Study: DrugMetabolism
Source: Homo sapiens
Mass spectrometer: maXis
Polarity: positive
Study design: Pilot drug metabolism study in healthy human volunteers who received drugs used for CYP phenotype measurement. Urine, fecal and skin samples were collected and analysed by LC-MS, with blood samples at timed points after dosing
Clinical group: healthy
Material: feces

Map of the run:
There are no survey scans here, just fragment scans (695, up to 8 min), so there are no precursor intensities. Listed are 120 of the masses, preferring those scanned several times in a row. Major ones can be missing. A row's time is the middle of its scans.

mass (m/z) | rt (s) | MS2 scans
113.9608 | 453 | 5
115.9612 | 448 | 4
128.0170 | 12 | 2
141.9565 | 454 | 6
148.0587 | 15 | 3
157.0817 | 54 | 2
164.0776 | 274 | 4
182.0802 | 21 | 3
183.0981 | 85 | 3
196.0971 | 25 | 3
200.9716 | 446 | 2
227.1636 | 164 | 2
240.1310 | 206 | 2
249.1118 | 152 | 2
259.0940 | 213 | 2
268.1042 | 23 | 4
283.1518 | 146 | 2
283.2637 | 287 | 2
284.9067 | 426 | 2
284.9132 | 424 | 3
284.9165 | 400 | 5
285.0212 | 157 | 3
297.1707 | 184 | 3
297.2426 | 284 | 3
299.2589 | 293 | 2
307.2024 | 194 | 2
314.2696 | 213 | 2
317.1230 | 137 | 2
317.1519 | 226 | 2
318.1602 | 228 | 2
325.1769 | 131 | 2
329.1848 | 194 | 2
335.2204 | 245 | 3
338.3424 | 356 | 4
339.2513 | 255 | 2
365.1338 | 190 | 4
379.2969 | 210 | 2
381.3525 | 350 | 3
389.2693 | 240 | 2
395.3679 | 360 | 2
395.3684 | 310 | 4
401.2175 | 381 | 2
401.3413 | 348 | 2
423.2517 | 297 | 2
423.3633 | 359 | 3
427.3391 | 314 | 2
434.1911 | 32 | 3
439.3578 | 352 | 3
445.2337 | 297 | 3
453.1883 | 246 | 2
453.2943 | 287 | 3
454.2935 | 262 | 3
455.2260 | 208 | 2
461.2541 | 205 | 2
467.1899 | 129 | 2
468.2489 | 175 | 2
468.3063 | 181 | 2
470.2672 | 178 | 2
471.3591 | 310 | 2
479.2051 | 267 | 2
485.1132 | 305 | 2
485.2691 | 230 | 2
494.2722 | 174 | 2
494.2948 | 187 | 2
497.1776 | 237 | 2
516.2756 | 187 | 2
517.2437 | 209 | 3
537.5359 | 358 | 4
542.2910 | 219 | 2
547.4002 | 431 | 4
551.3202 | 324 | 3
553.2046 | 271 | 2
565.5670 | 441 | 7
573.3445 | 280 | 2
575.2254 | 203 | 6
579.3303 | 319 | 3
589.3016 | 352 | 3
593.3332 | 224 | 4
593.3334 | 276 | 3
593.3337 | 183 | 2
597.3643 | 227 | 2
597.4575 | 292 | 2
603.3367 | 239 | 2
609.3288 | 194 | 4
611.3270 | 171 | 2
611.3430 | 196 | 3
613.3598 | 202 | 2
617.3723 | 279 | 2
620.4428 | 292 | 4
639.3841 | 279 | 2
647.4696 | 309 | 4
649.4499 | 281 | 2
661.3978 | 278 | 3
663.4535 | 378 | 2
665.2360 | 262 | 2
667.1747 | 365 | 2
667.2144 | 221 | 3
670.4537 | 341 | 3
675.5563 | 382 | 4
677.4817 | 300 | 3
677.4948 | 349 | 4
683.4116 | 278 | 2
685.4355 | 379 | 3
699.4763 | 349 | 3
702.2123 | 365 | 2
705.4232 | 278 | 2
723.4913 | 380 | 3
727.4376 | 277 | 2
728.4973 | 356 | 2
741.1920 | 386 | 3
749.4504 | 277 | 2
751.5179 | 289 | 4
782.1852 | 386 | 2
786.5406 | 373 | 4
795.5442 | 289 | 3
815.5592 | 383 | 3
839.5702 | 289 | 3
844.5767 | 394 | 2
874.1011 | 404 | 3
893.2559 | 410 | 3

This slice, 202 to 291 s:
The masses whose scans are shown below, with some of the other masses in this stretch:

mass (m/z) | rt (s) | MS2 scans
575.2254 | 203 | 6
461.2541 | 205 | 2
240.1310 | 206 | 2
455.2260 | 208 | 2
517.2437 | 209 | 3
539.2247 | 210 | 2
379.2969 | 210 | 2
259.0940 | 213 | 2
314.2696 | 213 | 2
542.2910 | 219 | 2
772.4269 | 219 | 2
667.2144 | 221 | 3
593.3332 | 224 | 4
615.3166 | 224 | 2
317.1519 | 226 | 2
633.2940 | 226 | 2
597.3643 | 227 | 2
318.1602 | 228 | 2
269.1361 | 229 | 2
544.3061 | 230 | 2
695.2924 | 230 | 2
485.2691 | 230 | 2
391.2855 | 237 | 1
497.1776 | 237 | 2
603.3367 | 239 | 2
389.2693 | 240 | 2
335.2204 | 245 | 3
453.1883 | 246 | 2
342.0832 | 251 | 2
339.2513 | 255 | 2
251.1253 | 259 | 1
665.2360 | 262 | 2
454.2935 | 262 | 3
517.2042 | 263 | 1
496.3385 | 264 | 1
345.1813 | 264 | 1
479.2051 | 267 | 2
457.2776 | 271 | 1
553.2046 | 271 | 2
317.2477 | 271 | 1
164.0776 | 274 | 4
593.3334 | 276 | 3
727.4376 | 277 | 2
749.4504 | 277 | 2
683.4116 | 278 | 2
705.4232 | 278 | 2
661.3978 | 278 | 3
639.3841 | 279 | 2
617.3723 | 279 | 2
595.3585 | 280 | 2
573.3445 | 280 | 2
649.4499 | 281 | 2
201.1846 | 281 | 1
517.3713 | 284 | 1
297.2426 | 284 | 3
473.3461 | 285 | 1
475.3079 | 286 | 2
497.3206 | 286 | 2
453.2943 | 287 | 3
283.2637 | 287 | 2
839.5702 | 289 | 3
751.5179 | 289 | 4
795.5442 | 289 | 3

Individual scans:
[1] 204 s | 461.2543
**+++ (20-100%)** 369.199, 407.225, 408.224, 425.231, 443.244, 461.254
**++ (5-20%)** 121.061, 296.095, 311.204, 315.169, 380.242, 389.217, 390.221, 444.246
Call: Tentative composition C26H37O7+. This scan alone may not settle the call.

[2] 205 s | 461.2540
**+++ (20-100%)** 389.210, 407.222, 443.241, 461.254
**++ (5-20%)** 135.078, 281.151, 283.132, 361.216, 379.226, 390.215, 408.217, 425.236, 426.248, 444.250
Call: Tentative composition C26H37O7+.
Fragment ions: 443.241 = C26H35O6+ (H2O lost) | 407.222 = C26H31O4+ (3 H2O lost) | 389.210 = C26H29O3+ | 379.226 = C25H31O3+ | 361.216 = C25H29O2+ | 283.132 = C18H19O3+ | 281.151 = C19H21O2+

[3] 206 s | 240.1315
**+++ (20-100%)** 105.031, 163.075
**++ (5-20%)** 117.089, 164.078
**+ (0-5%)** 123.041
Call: Tentative formulas, best first: C11H18N3O3+ 0.13. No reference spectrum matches.

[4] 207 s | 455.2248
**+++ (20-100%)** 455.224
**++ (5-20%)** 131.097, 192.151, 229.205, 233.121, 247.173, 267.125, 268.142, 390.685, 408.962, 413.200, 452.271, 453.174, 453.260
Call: Ion formula C21H36NaO9+; adduct and structure open. This ion alone may not settle the call.

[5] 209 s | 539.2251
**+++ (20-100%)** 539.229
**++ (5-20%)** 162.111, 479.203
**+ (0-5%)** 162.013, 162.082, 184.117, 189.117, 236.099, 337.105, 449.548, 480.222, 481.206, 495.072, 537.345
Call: Ion formula C28H36NaO9+; adduct and structure open. This ion alone may not settle the call.

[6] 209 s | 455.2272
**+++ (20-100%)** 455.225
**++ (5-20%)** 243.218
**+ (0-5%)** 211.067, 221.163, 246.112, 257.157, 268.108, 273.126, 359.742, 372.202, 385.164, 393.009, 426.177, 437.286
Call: Ion formula C21H36NaO9+; adduct and structure open. This ion alone may not settle the call.

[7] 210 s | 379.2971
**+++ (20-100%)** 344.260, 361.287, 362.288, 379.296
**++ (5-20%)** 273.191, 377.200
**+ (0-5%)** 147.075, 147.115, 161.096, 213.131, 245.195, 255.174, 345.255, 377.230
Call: C22H39N2O3+; most likely C22H38N2O3 as [M+H]+. No structure assigned.
Fragment ions: 379.296 = C22H39N2O3+ (precursor) | 361.287 = C22H37N2O2+ (H2O lost) | 345.255 = C21H33N2O2+ | 344.260 = C22H34NO2+ (H2O + NH3 lost) | 161.096 = C11H13O+

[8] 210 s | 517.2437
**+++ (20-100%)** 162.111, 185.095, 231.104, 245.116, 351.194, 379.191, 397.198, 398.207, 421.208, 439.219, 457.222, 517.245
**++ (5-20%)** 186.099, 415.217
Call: C28H37O9+; most likely C28H36O9 as [M+H]+. No structure assigned. This scan alone may not settle the call.
Fragment ions: 517.245 = C28H37O9+ (precursor) | 457.222 = C26H33O7+ (C2H4O2 lost) | 397.198 = C24H29O5+ | 351.194 = C23H27O3+ | 245.116 = C15H17O3+ | 185.095 = C13H13O+

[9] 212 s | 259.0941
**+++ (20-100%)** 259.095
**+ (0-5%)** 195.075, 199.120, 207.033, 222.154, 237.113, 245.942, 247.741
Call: Tentative composition C13H16NaO4+. This scan alone may not settle the call.

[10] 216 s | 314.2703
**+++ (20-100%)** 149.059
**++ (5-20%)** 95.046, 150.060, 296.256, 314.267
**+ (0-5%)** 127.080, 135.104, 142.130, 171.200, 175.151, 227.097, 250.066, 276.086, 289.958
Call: Ion formula C18H36NO3+; adduct and structure open. This scan alone may not settle the call.

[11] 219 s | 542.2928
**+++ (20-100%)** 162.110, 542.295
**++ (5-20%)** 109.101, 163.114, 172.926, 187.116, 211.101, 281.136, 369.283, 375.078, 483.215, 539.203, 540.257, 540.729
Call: Precursor loses C3H9N to 483.215. Fragments with one fitting formula: 109.101 C8H13+. Formula: undetermined. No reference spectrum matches.

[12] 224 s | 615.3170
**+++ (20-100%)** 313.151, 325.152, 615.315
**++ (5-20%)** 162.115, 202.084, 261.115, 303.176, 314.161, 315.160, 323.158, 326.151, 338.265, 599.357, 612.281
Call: C33H44N4NaO6+; most likely C33H44N4O6 as [M+Na]+. No structure assigned. This ion alone may not settle the call.

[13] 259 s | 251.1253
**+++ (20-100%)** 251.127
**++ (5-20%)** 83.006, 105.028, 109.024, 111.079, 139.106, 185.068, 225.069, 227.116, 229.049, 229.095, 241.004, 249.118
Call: Tentative composition C12H20NaO4+. This scan alone may not settle the call.

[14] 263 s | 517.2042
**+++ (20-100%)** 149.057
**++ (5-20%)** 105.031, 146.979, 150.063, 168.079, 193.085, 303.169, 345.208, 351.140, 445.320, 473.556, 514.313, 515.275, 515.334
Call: Tentative composition C27H33O10+. This scan alone may not settle the call. Some main peaks are unassigned, so the spectrum may be mixed.

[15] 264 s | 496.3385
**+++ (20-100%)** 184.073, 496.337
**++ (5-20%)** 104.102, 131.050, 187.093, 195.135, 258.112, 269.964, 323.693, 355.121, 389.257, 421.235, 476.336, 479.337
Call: Tentative composition C24H51NO7P+.

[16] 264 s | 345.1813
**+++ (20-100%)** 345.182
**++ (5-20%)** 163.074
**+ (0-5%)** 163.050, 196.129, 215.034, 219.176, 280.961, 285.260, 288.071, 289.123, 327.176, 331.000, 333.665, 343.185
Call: Tentative composition C19H25N2O4+. This scan alone may not settle the call.

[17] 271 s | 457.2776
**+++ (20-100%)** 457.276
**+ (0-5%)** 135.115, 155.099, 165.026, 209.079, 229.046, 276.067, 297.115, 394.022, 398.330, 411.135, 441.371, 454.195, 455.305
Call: Ion formula C22H42NaO8+; adduct and structure open. This ion alone may not settle the call.

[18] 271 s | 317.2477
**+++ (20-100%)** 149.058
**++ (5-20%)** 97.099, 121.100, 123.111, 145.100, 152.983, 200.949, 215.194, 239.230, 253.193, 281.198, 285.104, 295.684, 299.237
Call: Tentative composition C21H33O2+.
Fragment ions: 299.237 = C21H31O+ (H2O lost) | 253.193 = C19H25+ | 149.058 = C9H9O2+ | 145.100 = C11H13+ | 121.100 = C9H13+ | 97.099 = C7H13+

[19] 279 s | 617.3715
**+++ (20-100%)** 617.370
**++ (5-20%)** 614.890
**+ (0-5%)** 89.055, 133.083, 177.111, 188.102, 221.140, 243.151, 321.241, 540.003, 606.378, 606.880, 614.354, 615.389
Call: Tentative composition C28H57O14+. This scan alone may not settle the call.

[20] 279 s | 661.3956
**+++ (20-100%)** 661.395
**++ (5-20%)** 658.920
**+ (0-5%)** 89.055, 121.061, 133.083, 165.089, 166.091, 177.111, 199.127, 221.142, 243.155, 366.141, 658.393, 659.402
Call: Tentative composition C30H61O15+.

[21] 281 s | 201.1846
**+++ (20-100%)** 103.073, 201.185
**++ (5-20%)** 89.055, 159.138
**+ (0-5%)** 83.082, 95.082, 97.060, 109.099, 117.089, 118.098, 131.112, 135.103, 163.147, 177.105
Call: C12H25O2+; most likely C12H24O2 as [M+H]+. No structure assigned.

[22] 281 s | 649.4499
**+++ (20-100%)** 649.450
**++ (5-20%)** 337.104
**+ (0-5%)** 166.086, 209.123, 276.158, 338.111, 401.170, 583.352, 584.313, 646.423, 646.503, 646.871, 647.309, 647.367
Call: Tentative composition C32H66NaO11+. This ion alone may not settle the call.

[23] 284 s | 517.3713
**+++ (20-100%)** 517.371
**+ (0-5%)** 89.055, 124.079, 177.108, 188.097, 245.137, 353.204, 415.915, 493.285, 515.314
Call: Tentative composition C26H54NaO8+. This scan alone may not settle the call.

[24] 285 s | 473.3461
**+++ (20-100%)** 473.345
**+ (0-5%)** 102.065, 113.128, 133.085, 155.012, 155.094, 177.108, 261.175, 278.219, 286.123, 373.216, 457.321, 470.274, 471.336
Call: Tentative composition C26H49O7+. This scan alone may not settle the call.

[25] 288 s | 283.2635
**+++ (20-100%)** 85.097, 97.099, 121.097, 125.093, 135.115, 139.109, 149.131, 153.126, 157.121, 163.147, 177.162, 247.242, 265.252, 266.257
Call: Ion formula C18H35O2+; adduct and structure open. Some main peaks are unassigned, so the spectrum may be mixed.

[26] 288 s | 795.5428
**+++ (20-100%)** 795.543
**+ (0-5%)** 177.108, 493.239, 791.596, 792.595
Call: Tentative composition C39H80NaO14+. This ion alone may not settle the call.

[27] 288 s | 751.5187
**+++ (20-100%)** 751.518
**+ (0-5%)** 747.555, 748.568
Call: Ion formula C37H76NaO13+; adduct and structure open. This ion alone may not settle the call.

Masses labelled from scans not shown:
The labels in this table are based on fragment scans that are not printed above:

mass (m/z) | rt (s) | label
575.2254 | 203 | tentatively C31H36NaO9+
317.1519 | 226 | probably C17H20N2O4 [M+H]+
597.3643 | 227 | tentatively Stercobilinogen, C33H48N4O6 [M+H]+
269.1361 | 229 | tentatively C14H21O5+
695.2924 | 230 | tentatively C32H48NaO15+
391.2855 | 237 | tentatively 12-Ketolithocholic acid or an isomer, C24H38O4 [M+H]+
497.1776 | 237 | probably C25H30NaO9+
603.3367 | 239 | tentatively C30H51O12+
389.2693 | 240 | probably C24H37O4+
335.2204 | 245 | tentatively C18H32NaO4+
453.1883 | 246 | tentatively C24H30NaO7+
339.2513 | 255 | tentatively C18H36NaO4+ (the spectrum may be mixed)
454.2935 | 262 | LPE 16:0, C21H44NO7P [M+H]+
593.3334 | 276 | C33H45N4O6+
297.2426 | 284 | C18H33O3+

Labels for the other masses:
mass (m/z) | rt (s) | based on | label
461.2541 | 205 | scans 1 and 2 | tentatively C26H37O7+
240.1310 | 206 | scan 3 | not assigned
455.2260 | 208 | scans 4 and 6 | probably C21H36NaO9+
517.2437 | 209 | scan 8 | probably C28H36O9 [M+H]+
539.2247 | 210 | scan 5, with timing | probably [M+Na]+ of the molecule that gives 517.2437 (C28H36O9)
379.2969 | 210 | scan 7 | probably C22H38N2O3 [M+H]+
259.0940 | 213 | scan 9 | tentatively C13H16NaO4+
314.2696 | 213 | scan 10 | probably C18H36NO3+
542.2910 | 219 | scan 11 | not assigned
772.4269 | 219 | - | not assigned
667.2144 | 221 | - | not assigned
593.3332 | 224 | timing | probably [M+H]+ of the molecule that gives 615.3166 (C33H44N4O6)
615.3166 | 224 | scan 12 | probably C33H44N4O6 [M+Na]+
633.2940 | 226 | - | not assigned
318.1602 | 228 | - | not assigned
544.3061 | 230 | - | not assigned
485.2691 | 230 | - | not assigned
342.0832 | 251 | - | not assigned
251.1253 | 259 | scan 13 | tentatively C12H20NaO4+
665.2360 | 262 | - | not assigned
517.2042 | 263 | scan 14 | tentatively C27H33O10+ (the spectrum may be mixed)
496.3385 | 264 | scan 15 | tentatively C24H51NO7P+
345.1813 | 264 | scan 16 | tentatively C19H25N2O4+
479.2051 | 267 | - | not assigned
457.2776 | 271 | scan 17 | probably C22H42NaO8+
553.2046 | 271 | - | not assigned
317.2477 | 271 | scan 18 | tentatively C21H33O2+
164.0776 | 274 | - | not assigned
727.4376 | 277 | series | probably a PEG-type polymer or detergent, one of a series 44.026 Da apart in neutral mass
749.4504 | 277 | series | probably a PEG-type polymer or detergent, one of a series 44.026 Da apart in neutral mass
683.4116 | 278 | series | probably a PEG-type polymer or detergent, one of a series 44.026 Da apart in neutral mass
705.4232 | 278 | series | probably a PEG-type polymer or detergent, one of a series 44.026 Da apart in neutral mass
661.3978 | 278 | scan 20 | tentatively C30H61O15+, in a PEG-type series, so probably a contaminant
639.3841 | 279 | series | probably a PEG-type polymer or detergent, one of a series 44.026 Da apart in neutral mass
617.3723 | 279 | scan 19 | tentatively C28H57O14+, in a PEG-type series, so probably a contaminant
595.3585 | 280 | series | probably a PEG-type polymer or detergent, one of a series 44.026 Da apart in neutral mass
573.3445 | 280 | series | probably a PEG-type polymer or detergent, one of a series 44.026 Da apart in neutral mass
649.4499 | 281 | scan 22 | tentatively C32H66NaO11+
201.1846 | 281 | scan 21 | probably C12H24O2 [M+H]+
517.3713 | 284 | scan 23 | tentatively C26H54NaO8+
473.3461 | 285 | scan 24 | tentatively C26H49O7+
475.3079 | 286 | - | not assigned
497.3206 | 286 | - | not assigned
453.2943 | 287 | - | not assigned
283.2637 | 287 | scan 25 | probably C18H35O2+ (the spectrum may be mixed)
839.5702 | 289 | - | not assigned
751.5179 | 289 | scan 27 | probably C37H76NaO13+
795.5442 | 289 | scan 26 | tentatively C39H80NaO14+

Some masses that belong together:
- At 209 s, 2 masses probably come from one molecule, C28H36O9: 517.2437 [M+H]+ and 539.2247 [M+Na]+.
- At 224 s, 2 masses probably come from one molecule, C33H44N4O6: 615.3166 [M+Na]+ and 593.3332 [M+H]+.